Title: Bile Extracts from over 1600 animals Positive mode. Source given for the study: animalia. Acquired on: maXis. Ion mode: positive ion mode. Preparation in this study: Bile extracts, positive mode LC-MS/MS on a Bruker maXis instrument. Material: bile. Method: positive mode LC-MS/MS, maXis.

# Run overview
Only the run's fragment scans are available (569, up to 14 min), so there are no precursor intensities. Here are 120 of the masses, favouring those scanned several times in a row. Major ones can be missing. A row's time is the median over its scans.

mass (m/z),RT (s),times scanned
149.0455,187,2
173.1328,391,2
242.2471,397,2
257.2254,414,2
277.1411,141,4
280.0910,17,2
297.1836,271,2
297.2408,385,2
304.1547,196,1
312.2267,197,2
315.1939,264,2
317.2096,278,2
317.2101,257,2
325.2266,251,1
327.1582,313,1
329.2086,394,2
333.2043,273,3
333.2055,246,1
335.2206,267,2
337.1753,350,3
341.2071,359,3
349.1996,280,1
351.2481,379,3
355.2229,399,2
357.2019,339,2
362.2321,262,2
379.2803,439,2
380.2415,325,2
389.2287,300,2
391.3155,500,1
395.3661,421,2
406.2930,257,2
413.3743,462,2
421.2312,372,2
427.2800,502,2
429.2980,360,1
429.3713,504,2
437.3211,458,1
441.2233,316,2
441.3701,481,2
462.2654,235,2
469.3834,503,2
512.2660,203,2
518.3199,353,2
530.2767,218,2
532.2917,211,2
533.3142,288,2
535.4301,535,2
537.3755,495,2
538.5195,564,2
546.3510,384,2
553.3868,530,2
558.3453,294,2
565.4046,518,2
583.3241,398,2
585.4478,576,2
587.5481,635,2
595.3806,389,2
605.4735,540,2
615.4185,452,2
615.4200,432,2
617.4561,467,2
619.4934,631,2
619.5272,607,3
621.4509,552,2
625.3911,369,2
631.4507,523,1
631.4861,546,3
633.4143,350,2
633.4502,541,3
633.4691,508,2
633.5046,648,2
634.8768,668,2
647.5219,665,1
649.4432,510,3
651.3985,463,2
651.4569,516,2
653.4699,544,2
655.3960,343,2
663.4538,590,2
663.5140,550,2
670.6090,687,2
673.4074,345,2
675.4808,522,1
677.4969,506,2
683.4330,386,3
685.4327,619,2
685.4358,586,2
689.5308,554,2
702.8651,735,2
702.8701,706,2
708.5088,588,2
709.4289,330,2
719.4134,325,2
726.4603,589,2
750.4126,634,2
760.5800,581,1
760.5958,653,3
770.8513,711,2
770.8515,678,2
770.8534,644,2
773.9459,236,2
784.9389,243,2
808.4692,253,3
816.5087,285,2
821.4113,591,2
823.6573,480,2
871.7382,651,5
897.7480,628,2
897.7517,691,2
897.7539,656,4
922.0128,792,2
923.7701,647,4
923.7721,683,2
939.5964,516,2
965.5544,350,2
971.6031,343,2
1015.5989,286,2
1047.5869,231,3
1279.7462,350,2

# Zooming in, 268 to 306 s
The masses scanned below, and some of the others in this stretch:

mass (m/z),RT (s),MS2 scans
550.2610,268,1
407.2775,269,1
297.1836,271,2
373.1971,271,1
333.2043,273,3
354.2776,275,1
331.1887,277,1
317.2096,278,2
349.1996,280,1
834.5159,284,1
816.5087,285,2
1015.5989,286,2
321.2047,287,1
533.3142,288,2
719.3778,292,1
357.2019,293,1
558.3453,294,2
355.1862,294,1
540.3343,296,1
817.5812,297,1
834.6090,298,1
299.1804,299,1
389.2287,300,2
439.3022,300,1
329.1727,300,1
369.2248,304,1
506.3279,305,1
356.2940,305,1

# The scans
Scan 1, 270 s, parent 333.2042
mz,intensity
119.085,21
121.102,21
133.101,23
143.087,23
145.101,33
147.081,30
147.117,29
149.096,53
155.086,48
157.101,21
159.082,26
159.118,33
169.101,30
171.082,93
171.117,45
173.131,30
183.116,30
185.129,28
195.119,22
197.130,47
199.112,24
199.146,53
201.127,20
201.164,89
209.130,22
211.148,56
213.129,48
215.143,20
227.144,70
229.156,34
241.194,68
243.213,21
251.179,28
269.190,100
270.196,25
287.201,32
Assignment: The ion is C20H29O4+.
Fragment ions:
  119.085 = C9H11+
  133.101 = C10H13+
  145.101 = C11H13+
  147.081 = C10H11O+
  147.117 = C11H15+
  149.096 = C10H13O+
  155.086 = C12H11+
  157.101 = C12H13+
  169.101 = C13H13+
  171.117 = C13H15+
  183.116 = C14H15+
  199.112 = C14H15O+
  201.127 = C14H17O+
  201.164 = C15H21+
  211.148 = C16H19+
  215.143 = C15H19O+
  227.144 = C16H19O+
  241.194 = C18H25+
  251.179 = C19H23+
  269.190 = C19H25O+
  287.201 = C19H27O2+

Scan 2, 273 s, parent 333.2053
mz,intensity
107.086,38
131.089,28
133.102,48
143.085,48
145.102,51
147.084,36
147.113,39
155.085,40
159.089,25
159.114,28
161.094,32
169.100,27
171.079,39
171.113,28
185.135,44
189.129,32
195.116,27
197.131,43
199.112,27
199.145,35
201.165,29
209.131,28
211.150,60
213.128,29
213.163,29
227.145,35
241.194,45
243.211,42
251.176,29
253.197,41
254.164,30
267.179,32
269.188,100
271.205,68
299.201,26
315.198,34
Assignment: Likely formula C20H28O4 ([M+H]+, ion C20H29O4+).

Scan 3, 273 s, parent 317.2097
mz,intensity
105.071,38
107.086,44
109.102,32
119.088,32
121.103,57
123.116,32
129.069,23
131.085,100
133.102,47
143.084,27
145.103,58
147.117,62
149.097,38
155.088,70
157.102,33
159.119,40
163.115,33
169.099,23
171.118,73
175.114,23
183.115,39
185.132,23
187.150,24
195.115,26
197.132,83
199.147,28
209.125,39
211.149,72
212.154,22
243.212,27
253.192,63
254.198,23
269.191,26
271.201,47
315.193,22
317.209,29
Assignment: Small ions: 149.097 C10H13O+, 147.117 C11H15+, 131.085 C10H11+, 129.069 C10H9+, 123.116 C9H15+, 109.102 C8H13+, 107.086 C8H11+, 105.071 C8H9+. No confident formula. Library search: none.

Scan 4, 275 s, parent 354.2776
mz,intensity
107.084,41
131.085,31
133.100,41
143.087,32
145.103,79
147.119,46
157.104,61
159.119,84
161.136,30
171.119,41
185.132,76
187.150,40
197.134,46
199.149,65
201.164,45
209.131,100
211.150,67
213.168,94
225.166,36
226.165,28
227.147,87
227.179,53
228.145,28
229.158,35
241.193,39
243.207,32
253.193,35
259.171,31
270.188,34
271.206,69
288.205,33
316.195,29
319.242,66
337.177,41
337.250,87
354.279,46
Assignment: Ion formula probably C24H36NO+.

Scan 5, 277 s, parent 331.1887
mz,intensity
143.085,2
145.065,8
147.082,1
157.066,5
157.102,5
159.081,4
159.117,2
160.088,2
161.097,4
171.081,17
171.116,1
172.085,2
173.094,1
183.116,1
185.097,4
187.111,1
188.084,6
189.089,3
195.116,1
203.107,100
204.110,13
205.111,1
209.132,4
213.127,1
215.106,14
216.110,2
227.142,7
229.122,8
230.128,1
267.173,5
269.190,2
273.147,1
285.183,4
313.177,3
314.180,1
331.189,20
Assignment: The ion is C20H27O4+.
Fragment ions:
  145.065 = C10H9O+
  157.102 = C12H13+
  159.081 = C11H11O+
  161.097 = C11H13O+
  171.081 = C12H11O+
  203.107 = C13H15O2+
  215.106 = C14H15O2+
  227.142 = C16H19O+
  229.122 = C15H17O2+
  267.173 = C19H23O+
  285.183 = C19H25O2+
  331.189 = precursor

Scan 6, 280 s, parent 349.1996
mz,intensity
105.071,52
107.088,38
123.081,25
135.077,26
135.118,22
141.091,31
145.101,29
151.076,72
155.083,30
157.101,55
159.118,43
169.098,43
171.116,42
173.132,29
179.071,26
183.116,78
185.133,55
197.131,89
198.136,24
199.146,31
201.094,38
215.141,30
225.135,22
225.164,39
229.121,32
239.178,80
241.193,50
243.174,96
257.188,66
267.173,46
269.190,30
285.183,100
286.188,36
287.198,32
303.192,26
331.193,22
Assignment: Likely formula C20H28O5 ([M+H]+, ion C20H29O5+).
Fragment ions:
  123.081 = C8H11O+
  135.118 = C10H15+
  141.091 = C8H13O2+
  145.101 = C11H13+
  151.076 = C9H11O2+
  157.101 = C12H13+
  171.116 = C13H15+
  173.132 = C13H17+
  179.071 = C10H11O3+
  183.116 = C14H15+
  185.133 = C14H17+
  197.131 = C15H17+
  225.164 = C17H21+
  229.121 = C15H17O2+
  239.178 = C18H23+
  241.193 = C18H25+
  243.174 = C17H23O+
  257.188 = C18H25O+
  267.173 = C19H23O+
  269.190 = C19H25O+
  331.193 = C20H27O4+

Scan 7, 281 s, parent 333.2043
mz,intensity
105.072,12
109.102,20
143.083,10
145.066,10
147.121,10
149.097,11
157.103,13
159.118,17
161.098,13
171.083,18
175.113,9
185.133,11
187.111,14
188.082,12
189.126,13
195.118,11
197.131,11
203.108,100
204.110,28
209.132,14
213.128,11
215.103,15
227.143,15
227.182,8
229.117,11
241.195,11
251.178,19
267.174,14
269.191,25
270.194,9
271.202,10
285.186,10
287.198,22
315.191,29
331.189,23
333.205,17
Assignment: Likely formula C20H28O4 ([M+H]+, ion C20H29O4+).
Fragment ions:
  109.102 = C8H13+
  149.097 = C10H13O+
  185.133 = C14H17+
  187.111 = C13H15O+
  188.082 = C12H12O2+•
  189.126 = C13H17O+
  203.108 = C13H15O2+
  213.128 = C15H17O+
  227.143 = C16H19O+
  241.195 = C18H25+
  251.178 = C19H23+
  267.174 = C19H23O+
  269.191 = C19H25O+
  285.186 = C19H25O2+
  333.205 = precursor

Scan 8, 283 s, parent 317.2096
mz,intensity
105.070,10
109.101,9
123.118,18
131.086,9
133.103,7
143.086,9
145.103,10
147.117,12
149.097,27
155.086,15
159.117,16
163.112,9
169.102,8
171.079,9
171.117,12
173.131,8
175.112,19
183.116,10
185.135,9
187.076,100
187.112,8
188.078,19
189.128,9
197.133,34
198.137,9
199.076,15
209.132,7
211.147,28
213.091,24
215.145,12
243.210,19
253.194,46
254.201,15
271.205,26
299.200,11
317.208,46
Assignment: The ion is C20H29O3+.
Fragment ions:
  105.070 = C8H9+
  109.101 = C8H13+
  123.118 = C9H15+
  131.086 = C10H11+
  143.086 = C11H11+
  147.117 = C11H15+
  155.086 = C12H11+
  159.117 = C12H15+
  163.112 = C11H15O+
  169.102 = C13H13+
  171.079 = C12H11O+
  171.117 = C13H15+
  173.131 = C13H17+
  175.112 = C12H15O+
  183.116 = C14H15+
  187.076 = C12H11O2+
  187.112 = C13H15O+
  189.128 = C13H17O+
  197.133 = C15H17+
  211.147 = C16H19+
  243.210 = C18H27+
  253.194 = C19H25+
  254.201 = C19H26+•
  271.205 = C19H27O+
  299.200 = C20H27O2+
  317.208 = precursor

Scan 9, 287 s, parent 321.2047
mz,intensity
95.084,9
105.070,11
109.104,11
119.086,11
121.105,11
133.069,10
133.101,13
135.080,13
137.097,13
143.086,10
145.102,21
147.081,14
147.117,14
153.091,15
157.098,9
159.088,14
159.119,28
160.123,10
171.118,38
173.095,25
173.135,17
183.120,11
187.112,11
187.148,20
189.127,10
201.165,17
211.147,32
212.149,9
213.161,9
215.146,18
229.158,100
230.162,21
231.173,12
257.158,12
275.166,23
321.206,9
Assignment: Likely formula C19H28O4 ([M+H]+, ion C19H29O4+).
Fragment ions:
  105.070 = C8H9+
  119.086 = C9H11+
  133.101 = C10H13+
  135.080 = C9H11O+
  143.086 = C11H11+
  145.102 = C11H13+
  147.081 = C10H11O+
  147.117 = C11H15+
  153.091 = C9H13O2+
  171.118 = C13H15+
  173.095 = C12H13O+
  187.112 = C13H15O+
  187.148 = C14H19+
  189.127 = C13H17O+
  201.165 = C15H21+
  211.147 = C16H19+
  229.158 = C16H21O+
  231.173 = C16H23O+
  275.166 = C17H23O3+
  321.206 = precursor

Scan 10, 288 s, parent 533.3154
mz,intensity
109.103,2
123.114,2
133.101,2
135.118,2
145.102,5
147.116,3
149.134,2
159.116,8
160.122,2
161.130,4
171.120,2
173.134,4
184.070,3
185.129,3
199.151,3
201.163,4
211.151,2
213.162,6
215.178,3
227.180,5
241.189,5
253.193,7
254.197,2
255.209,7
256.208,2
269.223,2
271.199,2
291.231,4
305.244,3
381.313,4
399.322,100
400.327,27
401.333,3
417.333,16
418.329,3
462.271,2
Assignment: The ion is C27H49O8S+. Much of the strong signal is not assigned to this ion.

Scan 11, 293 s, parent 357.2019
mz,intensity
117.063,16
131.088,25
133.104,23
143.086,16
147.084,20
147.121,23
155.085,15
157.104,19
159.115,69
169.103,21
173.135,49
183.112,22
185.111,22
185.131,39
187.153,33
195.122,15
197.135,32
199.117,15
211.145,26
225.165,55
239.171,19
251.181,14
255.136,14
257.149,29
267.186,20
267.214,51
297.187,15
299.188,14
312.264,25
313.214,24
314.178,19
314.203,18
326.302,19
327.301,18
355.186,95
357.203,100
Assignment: Ion formula probably C20H30NaO4+.

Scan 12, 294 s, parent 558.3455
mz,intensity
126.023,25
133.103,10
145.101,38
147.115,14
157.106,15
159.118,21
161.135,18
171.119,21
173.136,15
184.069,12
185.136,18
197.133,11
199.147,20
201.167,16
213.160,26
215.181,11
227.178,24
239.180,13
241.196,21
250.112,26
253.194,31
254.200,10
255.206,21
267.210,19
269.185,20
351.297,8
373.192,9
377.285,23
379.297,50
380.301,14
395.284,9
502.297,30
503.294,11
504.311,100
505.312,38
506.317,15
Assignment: Tentatively CC(CCCC(C)C1CCC2C3C(O)CC4CC(O)CCC4(C)C3CC(O)C12C)C(=O)NCCS(=O)(=O)O or a related isomer (C29H51NO7S, [M+H]+). Class: Steroids and steroid derivatives.
Fragment ions:
  126.023 = C2H8NO3S+
  145.101 = C11H13+
  161.135 = C9H21S+
  171.119 = C10H19S+
  173.136 = C10H21S+
  185.136 = C11H21S+
  197.133 = C15H17+
  199.147 = C15H19+
  201.167 = C12H25S+
  215.181 = C16H23+
  227.178 = C17H23+
  239.180 = C18H23+
  241.196 = C18H25+
  250.112 = C10H20NO4S+
  253.194 = C19H25+
  267.210 = C20H27+
  379.297 = C27H39O+
  395.284 = C20H43O5S+
  503.294 = C25H45NO7S+•
Chance of each structure for C29H51NO7S [M+H]+:
  CC(CCCC(C)C1CCC2C3C(O)CC4CC(O)CCC4(C)C3CC(O)C12C)C(=O)NCCS(=O)(=O)O (0.40)
  CC(CCCC(C)C1CCC2C3C(O)CC4CC(O)CC(O)C4(C)C3CCC12C)C(=O)NCCS(=O)(=O)O (0.06)
  none of these (0.54)

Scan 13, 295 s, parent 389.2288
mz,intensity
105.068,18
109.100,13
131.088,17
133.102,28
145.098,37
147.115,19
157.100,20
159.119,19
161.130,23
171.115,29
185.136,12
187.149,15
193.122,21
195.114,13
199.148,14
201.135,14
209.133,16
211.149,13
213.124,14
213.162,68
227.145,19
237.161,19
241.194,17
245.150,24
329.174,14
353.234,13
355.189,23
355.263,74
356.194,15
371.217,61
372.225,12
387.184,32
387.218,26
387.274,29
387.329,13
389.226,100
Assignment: Neutral losses: H2O to 371.217. Small ions: 133.102 C10H13+. No confident formula. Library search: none.

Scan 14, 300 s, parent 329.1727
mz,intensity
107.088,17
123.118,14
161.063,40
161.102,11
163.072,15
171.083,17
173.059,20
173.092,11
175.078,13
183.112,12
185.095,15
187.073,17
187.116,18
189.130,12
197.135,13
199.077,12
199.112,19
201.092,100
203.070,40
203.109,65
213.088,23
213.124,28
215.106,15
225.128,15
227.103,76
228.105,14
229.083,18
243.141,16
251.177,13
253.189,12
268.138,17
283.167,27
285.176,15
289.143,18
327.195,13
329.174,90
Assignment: Likely formula C20H24O4 ([M+H]+, ion C20H25O4+). Much of the strong signal is not assigned to this ion.

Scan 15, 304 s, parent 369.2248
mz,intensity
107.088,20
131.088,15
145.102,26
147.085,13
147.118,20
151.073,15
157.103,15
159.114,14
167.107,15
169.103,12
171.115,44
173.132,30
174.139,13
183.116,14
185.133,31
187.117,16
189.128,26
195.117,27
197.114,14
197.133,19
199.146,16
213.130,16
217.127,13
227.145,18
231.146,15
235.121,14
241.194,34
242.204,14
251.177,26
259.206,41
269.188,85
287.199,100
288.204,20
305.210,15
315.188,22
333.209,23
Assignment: Ion formula probably C20H33O6+.
Fragment ions:
  145.102 = C11H13+
  147.118 = C11H15+
  167.107 = C10H15O2+
  173.132 = C13H17+
  174.139 = C13H18+•
  183.116 = C14H15+
  185.133 = C14H17+
  189.128 = C13H17O+
  195.117 = C15H15+
  197.133 = C15H17+
  241.194 = C18H25+
  242.204 = C18H26+•
  259.206 = C18H27O+
  269.188 = C19H25O+
  287.199 = C19H27O2+
  305.210 = C19H29O3+

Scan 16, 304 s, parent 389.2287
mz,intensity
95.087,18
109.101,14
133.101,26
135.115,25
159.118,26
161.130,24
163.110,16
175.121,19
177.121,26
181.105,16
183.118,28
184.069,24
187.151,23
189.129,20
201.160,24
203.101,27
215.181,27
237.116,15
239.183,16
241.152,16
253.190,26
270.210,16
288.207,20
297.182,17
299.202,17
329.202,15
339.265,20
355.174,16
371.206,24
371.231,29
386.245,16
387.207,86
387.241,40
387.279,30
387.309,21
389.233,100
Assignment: Small ions: 133.101 C10H13+, 109.101 C8H13+. No confident formula. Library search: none.

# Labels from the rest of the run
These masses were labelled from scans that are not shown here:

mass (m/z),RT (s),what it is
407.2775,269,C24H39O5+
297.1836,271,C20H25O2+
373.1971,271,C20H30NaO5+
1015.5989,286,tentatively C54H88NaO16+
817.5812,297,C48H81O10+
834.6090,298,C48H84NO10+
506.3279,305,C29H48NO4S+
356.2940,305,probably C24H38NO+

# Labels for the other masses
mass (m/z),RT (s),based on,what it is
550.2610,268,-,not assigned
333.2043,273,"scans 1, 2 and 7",probably C20H28O4 [M+H]+
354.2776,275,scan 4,tentatively C24H36NO+
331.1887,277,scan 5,C20H27O4+
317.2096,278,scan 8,C20H29O3+
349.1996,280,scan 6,probably C20H28O5 [M+H]+
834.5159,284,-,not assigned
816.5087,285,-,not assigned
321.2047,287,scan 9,probably C19H28O4 [M+H]+
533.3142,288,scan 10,probably C27H49O8S+ (the spectrum may be mixed)
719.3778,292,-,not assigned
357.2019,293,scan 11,tentatively C20H30NaO4+
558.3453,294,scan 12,"tentatively CC(CCCC(C)C1CCC2C3C(O)CC4CC(O)CCC4(C)C3CC(O)C12C)C(=O)NCCS(=O)(=O)O or an isomer, C29H51NO7S [M+H]+"
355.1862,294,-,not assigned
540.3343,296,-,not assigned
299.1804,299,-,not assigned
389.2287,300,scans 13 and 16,not assigned
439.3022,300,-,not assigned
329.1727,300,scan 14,probably C20H24O4 [M+H]+ (the spectrum may be mixed)
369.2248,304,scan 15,tentatively C20H33O6+